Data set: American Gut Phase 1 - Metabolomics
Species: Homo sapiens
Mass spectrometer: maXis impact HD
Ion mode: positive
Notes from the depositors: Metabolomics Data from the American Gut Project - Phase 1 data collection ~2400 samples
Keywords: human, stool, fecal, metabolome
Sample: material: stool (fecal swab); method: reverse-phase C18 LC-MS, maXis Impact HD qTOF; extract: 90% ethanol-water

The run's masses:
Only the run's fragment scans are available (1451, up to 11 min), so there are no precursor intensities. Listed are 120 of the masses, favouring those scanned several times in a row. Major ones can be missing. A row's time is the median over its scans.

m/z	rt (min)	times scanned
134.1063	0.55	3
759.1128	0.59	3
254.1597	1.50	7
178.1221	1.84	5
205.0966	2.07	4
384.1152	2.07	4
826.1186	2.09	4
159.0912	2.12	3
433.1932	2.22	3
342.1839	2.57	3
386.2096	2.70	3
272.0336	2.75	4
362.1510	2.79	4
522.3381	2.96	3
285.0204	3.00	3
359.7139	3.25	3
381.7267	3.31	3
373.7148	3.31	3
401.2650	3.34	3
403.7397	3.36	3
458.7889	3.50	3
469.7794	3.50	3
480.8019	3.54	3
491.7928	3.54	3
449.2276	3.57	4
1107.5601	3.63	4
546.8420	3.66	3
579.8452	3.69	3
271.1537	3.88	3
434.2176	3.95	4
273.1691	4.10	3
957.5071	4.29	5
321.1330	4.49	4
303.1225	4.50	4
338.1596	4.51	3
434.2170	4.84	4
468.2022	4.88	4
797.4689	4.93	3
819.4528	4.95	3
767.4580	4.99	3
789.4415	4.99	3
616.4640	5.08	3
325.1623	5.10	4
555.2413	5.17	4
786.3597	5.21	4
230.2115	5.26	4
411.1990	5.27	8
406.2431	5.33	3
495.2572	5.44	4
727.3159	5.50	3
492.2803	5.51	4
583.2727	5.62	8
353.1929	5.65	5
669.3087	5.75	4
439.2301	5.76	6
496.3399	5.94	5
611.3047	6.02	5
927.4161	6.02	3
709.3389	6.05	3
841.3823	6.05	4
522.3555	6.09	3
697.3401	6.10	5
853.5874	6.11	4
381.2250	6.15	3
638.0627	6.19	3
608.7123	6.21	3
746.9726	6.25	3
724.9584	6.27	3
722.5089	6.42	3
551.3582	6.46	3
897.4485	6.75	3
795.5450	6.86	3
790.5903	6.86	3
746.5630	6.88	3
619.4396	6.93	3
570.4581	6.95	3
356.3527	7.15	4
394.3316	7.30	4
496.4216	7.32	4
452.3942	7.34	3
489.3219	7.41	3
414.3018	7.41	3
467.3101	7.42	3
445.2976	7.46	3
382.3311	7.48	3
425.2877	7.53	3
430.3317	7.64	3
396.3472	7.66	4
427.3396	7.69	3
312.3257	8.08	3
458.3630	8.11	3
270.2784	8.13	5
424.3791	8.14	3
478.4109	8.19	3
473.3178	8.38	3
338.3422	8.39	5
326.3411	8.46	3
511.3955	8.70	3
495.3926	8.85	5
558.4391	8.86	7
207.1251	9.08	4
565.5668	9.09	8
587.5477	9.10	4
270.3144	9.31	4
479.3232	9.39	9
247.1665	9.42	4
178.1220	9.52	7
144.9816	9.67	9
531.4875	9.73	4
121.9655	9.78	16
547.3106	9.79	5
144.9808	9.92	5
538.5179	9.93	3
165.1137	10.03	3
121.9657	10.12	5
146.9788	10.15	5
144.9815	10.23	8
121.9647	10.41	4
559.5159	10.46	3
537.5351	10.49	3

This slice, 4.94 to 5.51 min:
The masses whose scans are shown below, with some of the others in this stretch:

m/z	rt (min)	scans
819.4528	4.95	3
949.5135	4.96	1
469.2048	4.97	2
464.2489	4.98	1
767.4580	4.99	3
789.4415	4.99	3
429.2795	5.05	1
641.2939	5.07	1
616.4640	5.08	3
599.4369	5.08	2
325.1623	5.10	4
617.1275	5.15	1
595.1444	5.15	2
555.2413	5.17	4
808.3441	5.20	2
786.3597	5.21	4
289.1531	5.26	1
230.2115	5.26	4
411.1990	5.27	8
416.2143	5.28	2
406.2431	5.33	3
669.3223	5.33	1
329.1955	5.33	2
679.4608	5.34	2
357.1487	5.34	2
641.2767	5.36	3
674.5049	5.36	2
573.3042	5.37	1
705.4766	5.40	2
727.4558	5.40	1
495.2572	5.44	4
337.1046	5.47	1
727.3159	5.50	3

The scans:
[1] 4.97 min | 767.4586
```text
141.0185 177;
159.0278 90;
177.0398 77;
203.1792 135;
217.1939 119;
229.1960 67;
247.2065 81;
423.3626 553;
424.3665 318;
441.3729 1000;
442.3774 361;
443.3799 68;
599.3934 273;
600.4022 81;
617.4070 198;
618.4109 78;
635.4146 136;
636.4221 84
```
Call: [M+H]+ of C41H66O13; a weak lead is Soyasaponin IV, CC1(C)CC(O)C2(C)CCC3(C)C(=CCC4C5(C)CCC(OC6OC(C(=O)O)C(O)C(O)C6OC6OCC(O)C(O)C6O)C(C)(CO)C5CCC43C)C2C1 or something close to it.
Candidates for C41H66O13 [M+H]+, with the chance of each: Soyasaponin IV, CC1(C)CC(O)C2(C)CCC3(C)C(=CCC4C5(C)CCC(OC6OC(C(=O)O)C(O)C(O)C6OC6OCC(O)C(O)C6O)C(C)(CO)C5CCC43C)C2C1: 16% | not listed: 84%
Peak formulas, by exact mass: 141.0185 = C6H5O4+ | 159.0278 = C6H7O5+ | 177.0398 = C6H9O6+ | 203.1792 = C15H23+ | 217.1939 = C16H25+ | 423.3626 = C30H47O+ | 441.3729 = C30H49O2+ | 599.3934 = C36H55O7+ | 617.4070 = C29H61O13+ | 635.4146 = C36H59O9+

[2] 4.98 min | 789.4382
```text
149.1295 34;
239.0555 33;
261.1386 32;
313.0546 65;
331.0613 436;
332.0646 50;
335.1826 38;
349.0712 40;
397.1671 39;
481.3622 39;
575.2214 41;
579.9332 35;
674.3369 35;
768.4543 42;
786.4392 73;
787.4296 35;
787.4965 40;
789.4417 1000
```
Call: Comes out with scan 1, and the two masses fit one molecule, C41H66O13, as [M+H]+ there and [M+Na]+ here. That would make the ion C41H66NaO13+.
Peak formulas, by exact mass: 239.0555 = C11H11O6+ | 313.0546 = C13H13O9+ | 331.0613 = C11H16NaO10+ | 335.1826 = C17H28NaO5+ | 349.0712 = C20H13O6+ | 397.1671 = C14H30NaO11+ | 481.3622 = C30H50NaO3+ | 789.4417 = C41H66NaO13+ precursor

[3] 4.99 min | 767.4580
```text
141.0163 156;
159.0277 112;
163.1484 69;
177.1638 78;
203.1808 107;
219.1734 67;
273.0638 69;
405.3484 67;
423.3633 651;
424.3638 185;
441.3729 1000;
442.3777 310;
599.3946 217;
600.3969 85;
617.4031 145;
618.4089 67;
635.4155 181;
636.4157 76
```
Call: [M+H]+ of C41H66O13; probably Soyasaponin IV, CC1(C)CC(O)C2(C)CCC3(C)C(=CCC4C5(C)CCC(OC6OC(C(=O)O)C(O)C(O)C6OC6OCC(O)C(O)C6O)C(C)(CO)C5CCC43C)C2C1 or a near isomer.
Candidates for C41H66O13 [M+H]+, with the chance of each: Soyasaponin IV, CC1(C)CC(O)C2(C)CCC3(C)C(=CCC4C5(C)CCC(OC6OC(C(=O)O)C(O)C(O)C6OC6OCC(O)C(O)C6O)C(C)(CO)C5CCC43C)C2C1: 30% | CC1(C)CC(O)C2(C)CCC3(C)C(=CCC4C5(C)CCC(OC6OC(C(=O)O)C(O)C(O)C6OC6OC(CO)C(O)C6O)C(C)(CO)C5CCC43C)C2C1: 5% | not listed: 65%
Peak formulas, by exact mass: 159.0277 = C6H7O5+ | 163.1484 = C12H19+ | 177.1638 = C13H21+ | 219.1734 = C15H23O+ | 441.3729 = C30H49O2+ | 599.3946 = C36H55O7+ | 617.4031 = C36H57O8+ | 635.4155 = C36H59O9+

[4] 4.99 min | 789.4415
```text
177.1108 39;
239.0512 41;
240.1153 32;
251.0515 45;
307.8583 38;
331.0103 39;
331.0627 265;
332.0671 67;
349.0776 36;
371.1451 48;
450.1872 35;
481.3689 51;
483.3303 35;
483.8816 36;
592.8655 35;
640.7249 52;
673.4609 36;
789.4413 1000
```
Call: Appears at about the same time as scan 3, and together they fit one molecule, C41H66O13, as [M+H]+ there and [M+Na]+ here. That would make the ion C41H66NaO13+.
Peak formulas, by exact mass: 177.1108 = C8H17O4+ | 239.0512 = C9H12NaO6+ | 251.0515 = C10H12NaO6+ | 331.0627 = C11H16NaO10+ | 371.1451 = C19H24NaO6+ | 450.1872 = C23H30O9+• | 673.4609 = C38H66NaO8+ | 789.4413 = C41H66NaO13+ precursor

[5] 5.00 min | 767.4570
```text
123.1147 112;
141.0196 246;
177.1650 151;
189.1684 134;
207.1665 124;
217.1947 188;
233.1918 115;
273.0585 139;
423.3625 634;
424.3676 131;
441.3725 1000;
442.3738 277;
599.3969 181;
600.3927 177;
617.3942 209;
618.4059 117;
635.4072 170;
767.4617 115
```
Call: Ion formula probably C41H67O13+. A better scan would help confirm this.

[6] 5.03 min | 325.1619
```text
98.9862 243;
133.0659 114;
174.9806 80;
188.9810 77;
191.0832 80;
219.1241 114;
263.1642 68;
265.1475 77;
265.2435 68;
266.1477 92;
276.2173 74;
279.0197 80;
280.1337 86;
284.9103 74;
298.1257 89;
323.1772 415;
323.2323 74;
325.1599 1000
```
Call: Ion formula probably C15H26NaO6+. A better scan would help confirm this.

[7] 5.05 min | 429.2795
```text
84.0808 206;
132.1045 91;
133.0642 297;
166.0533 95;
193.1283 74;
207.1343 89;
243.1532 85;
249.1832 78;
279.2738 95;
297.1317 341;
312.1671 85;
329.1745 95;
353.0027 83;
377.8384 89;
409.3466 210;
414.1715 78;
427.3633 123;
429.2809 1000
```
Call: Small ions: 84.0808 C5H10N+. Commonly read as 84.0808 (lysine or pipecolate immonium), though other structures fit.

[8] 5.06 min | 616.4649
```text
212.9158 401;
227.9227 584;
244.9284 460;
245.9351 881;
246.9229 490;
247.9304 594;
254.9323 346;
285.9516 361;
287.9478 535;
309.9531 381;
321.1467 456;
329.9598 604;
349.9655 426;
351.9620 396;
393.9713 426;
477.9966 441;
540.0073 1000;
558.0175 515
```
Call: Ion formula probably C30H66NO11+. A better scan would help confirm this. Much of the strong signal is not assigned to this ion.

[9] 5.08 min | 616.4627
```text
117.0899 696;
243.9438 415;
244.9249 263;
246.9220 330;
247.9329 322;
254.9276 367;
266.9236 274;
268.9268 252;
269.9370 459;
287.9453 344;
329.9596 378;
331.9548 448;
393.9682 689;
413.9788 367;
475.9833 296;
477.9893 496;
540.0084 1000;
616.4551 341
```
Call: Ion formula probably C30H66NO11+. A better scan would help confirm this. Much of the strong signal is not assigned to this ion.

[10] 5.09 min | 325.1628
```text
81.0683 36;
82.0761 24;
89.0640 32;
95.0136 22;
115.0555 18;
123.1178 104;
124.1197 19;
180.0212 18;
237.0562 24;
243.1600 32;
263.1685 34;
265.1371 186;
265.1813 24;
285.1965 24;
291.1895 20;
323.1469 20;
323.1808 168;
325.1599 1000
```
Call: Ion formula probably C15H26NaO6+. A better scan would help confirm this.

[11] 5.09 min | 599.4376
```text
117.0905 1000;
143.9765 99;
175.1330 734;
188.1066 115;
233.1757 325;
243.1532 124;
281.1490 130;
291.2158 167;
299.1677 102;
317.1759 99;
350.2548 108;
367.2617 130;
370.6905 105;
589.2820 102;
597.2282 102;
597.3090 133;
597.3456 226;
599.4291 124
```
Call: [M+H]+ of C30H62O11; a weak lead is PPG (10), CC(O)COC(C)COC(C)COC(C)COC(C)COC(C)COC(C)COC(C)COC(C)COC(C)CO or something close to it. Likely class: Organooxygen compounds.
Candidates for C30H62O11 [M+H]+, with the chance of each: PPG (10), CC(O)COC(C)COC(C)COC(C)COC(C)COC(C)COC(C)COC(C)COC(C)COC(C)CO: 45% | CC(O)COC(C)COC(C)COC(C)COC(C)COCC(C)OCC(C)OCC(C)OCC(C)OCC(C)O: 12% | not listed: 43%
Peak formulas, by exact mass: 117.0905 = C6H13O2+ | 175.1330 = C9H19O3+ | 291.2158 = C15H31O5+ | 599.4291 = C30H63O11+ precursor

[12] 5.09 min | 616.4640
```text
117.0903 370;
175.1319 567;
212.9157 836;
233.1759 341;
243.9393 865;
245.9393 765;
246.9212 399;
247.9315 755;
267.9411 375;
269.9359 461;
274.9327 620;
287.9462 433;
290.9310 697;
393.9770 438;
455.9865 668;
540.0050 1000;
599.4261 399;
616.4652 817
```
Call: Ion formula probably C30H66NO11+. A better scan would help confirm this. Much of the strong signal is not assigned to this ion.

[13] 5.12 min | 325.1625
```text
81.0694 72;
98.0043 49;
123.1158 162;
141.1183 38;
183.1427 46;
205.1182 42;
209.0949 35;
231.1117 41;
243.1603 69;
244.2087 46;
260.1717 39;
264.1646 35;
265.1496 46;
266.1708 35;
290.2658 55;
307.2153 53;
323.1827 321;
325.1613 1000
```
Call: Ion formula probably C15H26NaO6+. A better scan would help confirm this.

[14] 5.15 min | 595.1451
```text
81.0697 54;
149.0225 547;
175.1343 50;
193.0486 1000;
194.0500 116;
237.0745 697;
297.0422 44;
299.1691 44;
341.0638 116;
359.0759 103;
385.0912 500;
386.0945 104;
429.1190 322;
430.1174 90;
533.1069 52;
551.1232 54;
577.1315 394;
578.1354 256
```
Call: Tentatively O=C(O)c1ccc(C(=O)OCCOC(=O)c2ccc(C(=O)OCCOC(=O)c3ccc(C(=O)OCCO)cc3)cc2)cc1 (C30H26O13, [M+H]+).
Candidates for C30H26O13 [M+H]+, with the chance of each: O=C(O)c1ccc(C(=O)OCCOC(=O)c2ccc(C(=O)OCCOC(=O)c3ccc(C(=O)OCCO)cc3)cc2)cc1: 59% | not listed: 41%
Peak formulas, by exact mass: 81.0697 = C6H9+ | 149.0225 = C8H5O3+ | 193.0486 = C10H9O4+ | 237.0745 = C12H13O5+ | 341.0638 = C18H13O7+ | 359.0759 = C18H15O8+ | 385.0912 = C20H17O8+ | 533.1069 = C28H21O11+ loss of C2H6O2 | 577.1315 = C30H25O12+ loss of H2O

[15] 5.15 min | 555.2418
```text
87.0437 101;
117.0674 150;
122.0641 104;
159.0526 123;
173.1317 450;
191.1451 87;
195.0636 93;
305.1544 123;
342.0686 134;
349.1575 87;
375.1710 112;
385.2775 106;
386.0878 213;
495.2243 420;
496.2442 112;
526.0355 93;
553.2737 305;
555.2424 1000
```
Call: Ion formula probably C25H40NaO12+. A better scan would help confirm this.

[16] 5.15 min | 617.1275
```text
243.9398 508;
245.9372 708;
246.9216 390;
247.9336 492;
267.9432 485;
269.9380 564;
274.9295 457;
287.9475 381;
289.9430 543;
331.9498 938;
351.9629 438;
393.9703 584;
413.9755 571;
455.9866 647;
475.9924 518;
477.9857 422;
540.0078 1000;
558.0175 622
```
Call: Appears at about the same time as scan 14, and the two masses fit one molecule, C30H26O13, as [M+H]+ there and [M+Na]+ here. The ion is then C30H26NaO13+.

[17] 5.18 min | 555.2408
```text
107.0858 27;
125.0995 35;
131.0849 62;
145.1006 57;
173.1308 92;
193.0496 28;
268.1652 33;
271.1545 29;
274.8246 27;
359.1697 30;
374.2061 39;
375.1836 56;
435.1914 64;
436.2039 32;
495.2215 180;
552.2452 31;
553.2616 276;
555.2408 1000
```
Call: Ion formula probably C25H40NaO12+. A better scan would help confirm this.
Peak formulas, by exact mass: 107.0858 = C8H11+ | 131.0849 = C10H11+ | 145.1006 = C11H13+ | 193.0496 = C10H9O4+ | 268.1652 = C15H24O4+• | 271.1545 = C14H23O5+ | 359.1697 = C17H27O8+ | 375.1836 = C14H31O11+ | 436.2039 = C21H33NaO8+• | 495.2215 = C25H35O10+ | 555.2408 = C25H40NaO12+ precursor

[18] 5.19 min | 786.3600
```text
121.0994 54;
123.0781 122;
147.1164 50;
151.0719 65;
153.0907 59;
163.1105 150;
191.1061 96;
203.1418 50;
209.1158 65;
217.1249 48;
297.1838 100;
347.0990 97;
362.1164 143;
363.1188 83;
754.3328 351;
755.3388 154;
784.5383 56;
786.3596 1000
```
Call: [M+H]+ of C43H51N3O11, probably Rifaximin, COC1C=COC2(C)Oc3c(C)c(O)c4c(O)c(c5c(nc6cc(C)ccn65)c4c3C2=O)NC(=O)C(C)=CC=CC(C)C(O)C(C)C(O)C(C)C(OC(C)=O)C1C.
Candidates for C43H51N3O11 [M+H]+, with the chance of each: Rifaximin, COC1C=COC2(C)Oc3c(C)c(O)c4c(O)c(c5c(nc6cc(C)ccn65)c4c3C2=O)NC(=O)C(C)=CC=CC(C)C(O)C(C)C(O)C(C)C(OC(C)=O)C1C: 73% | COC1C=COC2(C)Oc3c(C)c(O)c4c(c3C2=O)C(N)=C(Nc2ccccc2)C(=NC(=O)C(C)=CC=CC(C)C(O)C(C)C(O)C(C)C(OC(C)=O)C1C)C4=O: 11% | COC1C=COC2(C)Oc3c(C)c(O)c4c(O)c(c5c(nc6ccc(C)cn65)c4c3C2=O)NC(=O)C(C)=CC=CC(C)C(O)C(C)C(O)C(C)C(OC(C)=O)C1C: 4% | COC1C=COC2(C)Oc3c(C)c(O)c4c(O)c(c5c(nc6c(C)cccn65)c4c3C2=O)NC(=O)C(C)=CC=CC(C)C(O)C(C)C(O)C(C)C(OC(C)=O)C1C: 3% | not listed: 9%
Peak formulas, by exact mass: 123.0781 = C6H9N3+• | 147.1164 = C11H15+ | 151.0719 = C4H11N2O4+ | 153.0907 = C9H13O2+ | 163.1105 = C11H15O+ | 191.1061 = C12H15O2+ | 203.1418 = C14H19O+ | 209.1158 = C12H17O3+ | 297.1838 = C20H25O2+ | 347.0990 = C17H17NO7+• | 362.1164 = C25H16NO2+ | 363.1188 = C17H19N2O7+ | 754.3328 = C42H48N3O10+ loss of CH4O | 786.3596 = C43H52N3O11+ precursor

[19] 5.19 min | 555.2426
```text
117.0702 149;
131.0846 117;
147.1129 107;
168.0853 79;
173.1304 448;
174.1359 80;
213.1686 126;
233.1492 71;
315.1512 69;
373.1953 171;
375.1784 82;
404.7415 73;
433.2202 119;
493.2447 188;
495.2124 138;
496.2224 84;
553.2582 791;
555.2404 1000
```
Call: Ion formula probably C25H40NaO12+. A better scan would help confirm this.

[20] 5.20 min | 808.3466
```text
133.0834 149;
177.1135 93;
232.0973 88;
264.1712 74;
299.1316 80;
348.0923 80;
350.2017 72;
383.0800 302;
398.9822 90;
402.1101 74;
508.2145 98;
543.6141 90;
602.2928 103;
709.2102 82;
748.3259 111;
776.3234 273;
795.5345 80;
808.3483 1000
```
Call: Elutes with scan 18, and together they fit one molecule, C43H51N3O11, as [M+H]+ there and [M+Na]+ here. Without that clue: Losses from the precursor: C2H4O2 to 748.3259.

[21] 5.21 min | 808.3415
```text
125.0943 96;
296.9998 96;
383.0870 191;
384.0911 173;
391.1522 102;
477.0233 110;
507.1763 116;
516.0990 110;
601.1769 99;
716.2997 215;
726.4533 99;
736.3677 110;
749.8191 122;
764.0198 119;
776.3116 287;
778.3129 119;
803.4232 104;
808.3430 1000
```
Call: Comes out with scan 18, and together they fit one molecule, C43H51N3O11, as [M+H]+ there and [M+Na]+ here. Tentatively Rifaximin, COC1C=COC2(C)Oc3c(C)c(O)c4c(O)c(c5c(nc6cc(C)ccn65)c4c3C2=O)NC(=O)C(C)=CC=CC(C)C(O)C(C)C(O)C(C)C(OC(C)=O)C1C (C43H51N3O11, [M+Na]+). Likely class: Macrolactams.
Candidates for C43H51N3O11 [M+Na]+, with the chance of each: Rifaximin, COC1C=COC2(C)Oc3c(C)c(O)c4c(O)c(c5c(nc6cc(C)ccn65)c4c3C2=O)NC(=O)C(C)=CC=CC(C)C(O)C(C)C(O)C(C)C(OC(C)=O)C1C: 56% | COC1C=COC2(C)Oc3c(C)c(O)c4c(c3C2=O)C(N)=C(Nc2ccccc2)C(=NC(=O)C(C)=CC=CC(C)C(O)C(C)C(O)C(C)C(OC(C)=O)C1C)C4=O: 5% | COC(=O)C1C(C)C(OC)C=COC2(C)Oc3c(C)c(O)c4c(O)c(c5c(nc6cc(C)ccn65)c4c3C2=O)NC(=O)C(C)=CC=CC(C)C(O)C(C)C(O)C1C: 3% | not listed: 36%
Peak formulas, by exact mass: 384.0911 = C16H18NO10+ | 516.0990 = C24H19N3NaO9+ | 601.1769 = C30H30N2NaO10+ | 716.2997 = C38H47NNaO11+ loss of C5H4N2 | 776.3116 = C42H47N3NaO10+ loss of CH4O | 808.3430 = C43H51N3NaO11+ precursor

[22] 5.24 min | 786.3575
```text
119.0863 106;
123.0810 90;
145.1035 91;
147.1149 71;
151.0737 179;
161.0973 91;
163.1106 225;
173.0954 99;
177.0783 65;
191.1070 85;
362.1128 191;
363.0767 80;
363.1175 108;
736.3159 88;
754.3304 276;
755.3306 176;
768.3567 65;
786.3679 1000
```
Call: Tentatively Rifaximin, COC1C=COC2(C)Oc3c(C)c(O)c4c(O)c(c5c(nc6cc(C)ccn65)c4c3C2=O)NC(=O)C(C)=CC=CC(C)C(O)C(C)C(O)C(C)C(OC(C)=O)C1C (C43H51N3O11, [M+H]+). Likely class: Macrolactams.
Candidates for C43H51N3O11 [M+H]+, with the chance of each: Rifaximin, COC1C=COC2(C)Oc3c(C)c(O)c4c(O)c(c5c(nc6cc(C)ccn65)c4c3C2=O)NC(=O)C(C)=CC=CC(C)C(O)C(C)C(O)C(C)C(OC(C)=O)C1C: 56% | COC1C=COC2(C)Oc3c(C)c(O)c4c(c3C2=O)C(N)=C(Nc2ccccc2)C(=NC(=O)C(C)=CC=CC(C)C(O)C(C)C(O)C(C)C(OC(C)=O)C1C)C4=O: 7% | COC(=O)C1C(C)C(OC)C=COC2(C)Oc3c(C)c(O)c4c(O)c(c5c(nc6cc(C)ccn65)c4c3C2=O)NC(=O)C(C)=CC=CC(C)C(O)C(C)C(O)C1C: 6% | COC1C=COC2(C)Oc3c(C)c(O)c4c(O)c(c5c(nc6ccc(C)cn65)c4c3C2=O)NC(=O)C(C)=CC=CC(C)C(O)C(C)C(O)C(C)C(OC(C)=O)C1C: 4% | COC1C=COC2(C)Oc3c(C)c(O)c4c(O)c(c5c(nc6c(C)cccn65)c4c3C2=O)NC(=O)C(C)=CC=CC(C)C(O)C(C)C(O)C(C)C(OC(C)=O)C1C: 4% | not listed: 23%
Peak formulas, by exact mass: 123.0810 = C8H11O+ | 151.0737 = C7H9N3O+• | 163.1106 = C11H15O+ | 173.0954 = C12H13O+ | 177.0783 = C10H11NO2+• | 191.1070 = C12H15O2+ | 362.1128 = C20H16N3O4+ | 754.3304 = C42H48N3O10+ loss of CH4O

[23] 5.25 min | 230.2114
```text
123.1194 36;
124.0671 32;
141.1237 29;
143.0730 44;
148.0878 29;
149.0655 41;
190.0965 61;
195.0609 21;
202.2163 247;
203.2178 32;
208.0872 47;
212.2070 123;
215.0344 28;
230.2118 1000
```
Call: Ion formula probably C13H28NO2+.

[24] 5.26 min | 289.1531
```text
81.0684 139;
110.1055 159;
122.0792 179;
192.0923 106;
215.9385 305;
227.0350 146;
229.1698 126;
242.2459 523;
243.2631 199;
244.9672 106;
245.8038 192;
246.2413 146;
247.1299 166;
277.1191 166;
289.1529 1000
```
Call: Composition C12H27NaO4P+; not identified further. Another ion of the same compound would help confirm this. Much of the strong signal is not assigned to this ion.

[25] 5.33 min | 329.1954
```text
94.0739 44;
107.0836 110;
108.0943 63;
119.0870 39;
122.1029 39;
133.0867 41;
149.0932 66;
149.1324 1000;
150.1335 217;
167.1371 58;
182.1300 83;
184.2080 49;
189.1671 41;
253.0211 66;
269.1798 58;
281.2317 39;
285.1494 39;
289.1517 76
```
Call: Ion formula probably C17H29O6+.
Peak formulas, by exact mass: 149.1324 = C11H17+

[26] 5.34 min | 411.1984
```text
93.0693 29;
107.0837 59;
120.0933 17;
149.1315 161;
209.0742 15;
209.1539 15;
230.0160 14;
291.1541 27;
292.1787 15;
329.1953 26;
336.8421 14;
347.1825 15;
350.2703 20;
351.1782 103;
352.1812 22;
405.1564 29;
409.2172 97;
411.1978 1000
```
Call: Composition C19H32NaO8+; not identified further.
Peak formulas, by exact mass: 93.0693 = C7H9+ | 120.0933 = C9H12+• | 149.1315 = C11H17+ | 209.1539 = C13H21O2+ | 329.1953 = C17H29O6+ loss of C2H3NaO2 | 347.1825 = C18H28NaO5+ loss of CH2O2 + H2O | 411.1978 = C19H32NaO8+ precursor

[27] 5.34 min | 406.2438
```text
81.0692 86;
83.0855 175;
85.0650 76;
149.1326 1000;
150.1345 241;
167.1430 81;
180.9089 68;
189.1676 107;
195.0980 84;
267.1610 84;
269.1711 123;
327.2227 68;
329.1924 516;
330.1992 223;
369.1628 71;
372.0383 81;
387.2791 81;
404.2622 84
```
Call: Ion formula probably C19H36NO8+. A better scan would help confirm this. Much of the strong signal is not assigned to this ion.

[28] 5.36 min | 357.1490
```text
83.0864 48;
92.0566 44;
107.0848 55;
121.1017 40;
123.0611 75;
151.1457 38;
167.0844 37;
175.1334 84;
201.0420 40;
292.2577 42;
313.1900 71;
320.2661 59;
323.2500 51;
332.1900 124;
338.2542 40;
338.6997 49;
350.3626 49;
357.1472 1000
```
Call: Small ions: 107.0848 C8H11+.

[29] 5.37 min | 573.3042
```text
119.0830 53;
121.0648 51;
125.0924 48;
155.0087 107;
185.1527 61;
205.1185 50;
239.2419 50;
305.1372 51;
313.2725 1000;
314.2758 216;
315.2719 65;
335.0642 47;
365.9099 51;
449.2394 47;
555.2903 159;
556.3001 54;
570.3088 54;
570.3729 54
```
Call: Tentatively the lipid LPI 16:0 (C25H49O12P, [M+H]+).
Peak formulas, by exact mass: 121.0648 = C8H9O+ | 185.1527 = C11H21O2+ | 305.1372 = C17H21O5+ | 313.2725 = C19H37O3+ | 555.2903 = C25H48O11P+ loss of H2O

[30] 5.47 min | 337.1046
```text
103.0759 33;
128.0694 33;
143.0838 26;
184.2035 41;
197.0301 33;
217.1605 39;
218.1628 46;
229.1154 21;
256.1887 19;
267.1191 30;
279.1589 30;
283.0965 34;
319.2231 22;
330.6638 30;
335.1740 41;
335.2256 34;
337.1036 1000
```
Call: Ion formula probably C18H18NaO5+. A better scan would help confirm this.

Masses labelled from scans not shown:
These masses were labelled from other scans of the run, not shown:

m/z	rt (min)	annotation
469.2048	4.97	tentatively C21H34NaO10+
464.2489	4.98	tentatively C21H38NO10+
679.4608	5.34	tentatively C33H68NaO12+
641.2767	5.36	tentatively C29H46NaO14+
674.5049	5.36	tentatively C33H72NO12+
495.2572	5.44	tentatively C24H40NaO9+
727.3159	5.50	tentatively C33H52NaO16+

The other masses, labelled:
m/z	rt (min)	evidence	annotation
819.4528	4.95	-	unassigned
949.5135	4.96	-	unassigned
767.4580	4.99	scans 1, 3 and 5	likely Soyasaponin IV or an isomer, C41H66O13 [M+H]+
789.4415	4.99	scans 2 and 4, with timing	probably [M+Na]+ of the molecule that gives 767.4580 (likely Soyasaponin IV or an isomer)
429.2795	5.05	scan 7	unassigned
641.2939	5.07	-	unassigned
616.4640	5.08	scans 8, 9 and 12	tentatively C30H66NO11+ (the spectrum may be mixed)
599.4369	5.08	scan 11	tentatively PPG (10) or an isomer, C30H62O11 [M+H]+, usually a lab contaminant
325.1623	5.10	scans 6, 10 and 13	tentatively C15H26NaO6+
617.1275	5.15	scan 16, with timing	probably [M+Na]+ of the molecule that gives 595.1444 (C30H26O13), usually a lab contaminant
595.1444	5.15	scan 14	tentatively O=C(O)c1ccc(C(=O)OCCOC(=O)c2ccc(C(=O)OCCOC(=O)c3ccc(C(=O)OCCO)cc3)cc2)cc1, C30H26O13 [M+H]+, usually a lab contaminant
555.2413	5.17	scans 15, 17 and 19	tentatively C25H40NaO12+
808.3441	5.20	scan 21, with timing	probably [M+Na]+ of the molecule that gives 786.3597 (likely Rifaximin)
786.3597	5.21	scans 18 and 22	likely Rifaximin, C43H51N3O11 [M+H]+
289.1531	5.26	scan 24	probably C12H27NaO4P+ (the spectrum may be mixed)
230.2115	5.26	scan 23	tentatively C13H28NO2+
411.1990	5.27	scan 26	C19H32NaO8+
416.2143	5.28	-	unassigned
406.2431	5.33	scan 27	tentatively C19H36NO8+ (the spectrum may be mixed)
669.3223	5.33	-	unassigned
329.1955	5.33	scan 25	tentatively C17H29O6+
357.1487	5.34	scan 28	unassigned
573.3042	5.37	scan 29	tentatively LPI 16:0, C25H49O12P [M+H]+
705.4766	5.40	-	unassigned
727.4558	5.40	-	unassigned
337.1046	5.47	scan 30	tentatively C18H18NaO5+

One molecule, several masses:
- At 4.99 min, 2 masses probably come from one molecule, likely Soyasaponin IV or an isomer (C41H66O13): 767.4580 [M+H]+ and 789.4415 [M+Na]+.
- At 5.15 min, 2 masses probably come from one molecule, tentatively O=C(O)c1ccc(C(=O)OCCOC(=O)c2ccc(C(=O)OCCOC(=O)c3ccc(C(=O)OCCO)cc3)cc2)cc1 (C30H26O13), usually a lab contaminant: 595.1444 [M+H]+ and 617.1275 [M+Na]+.
- At 5.21 min, 2 masses probably come from one molecule, likely Rifaximin (C43H51N3O11): 786.3597 [M+H]+ and 808.3441 [M+Na]+.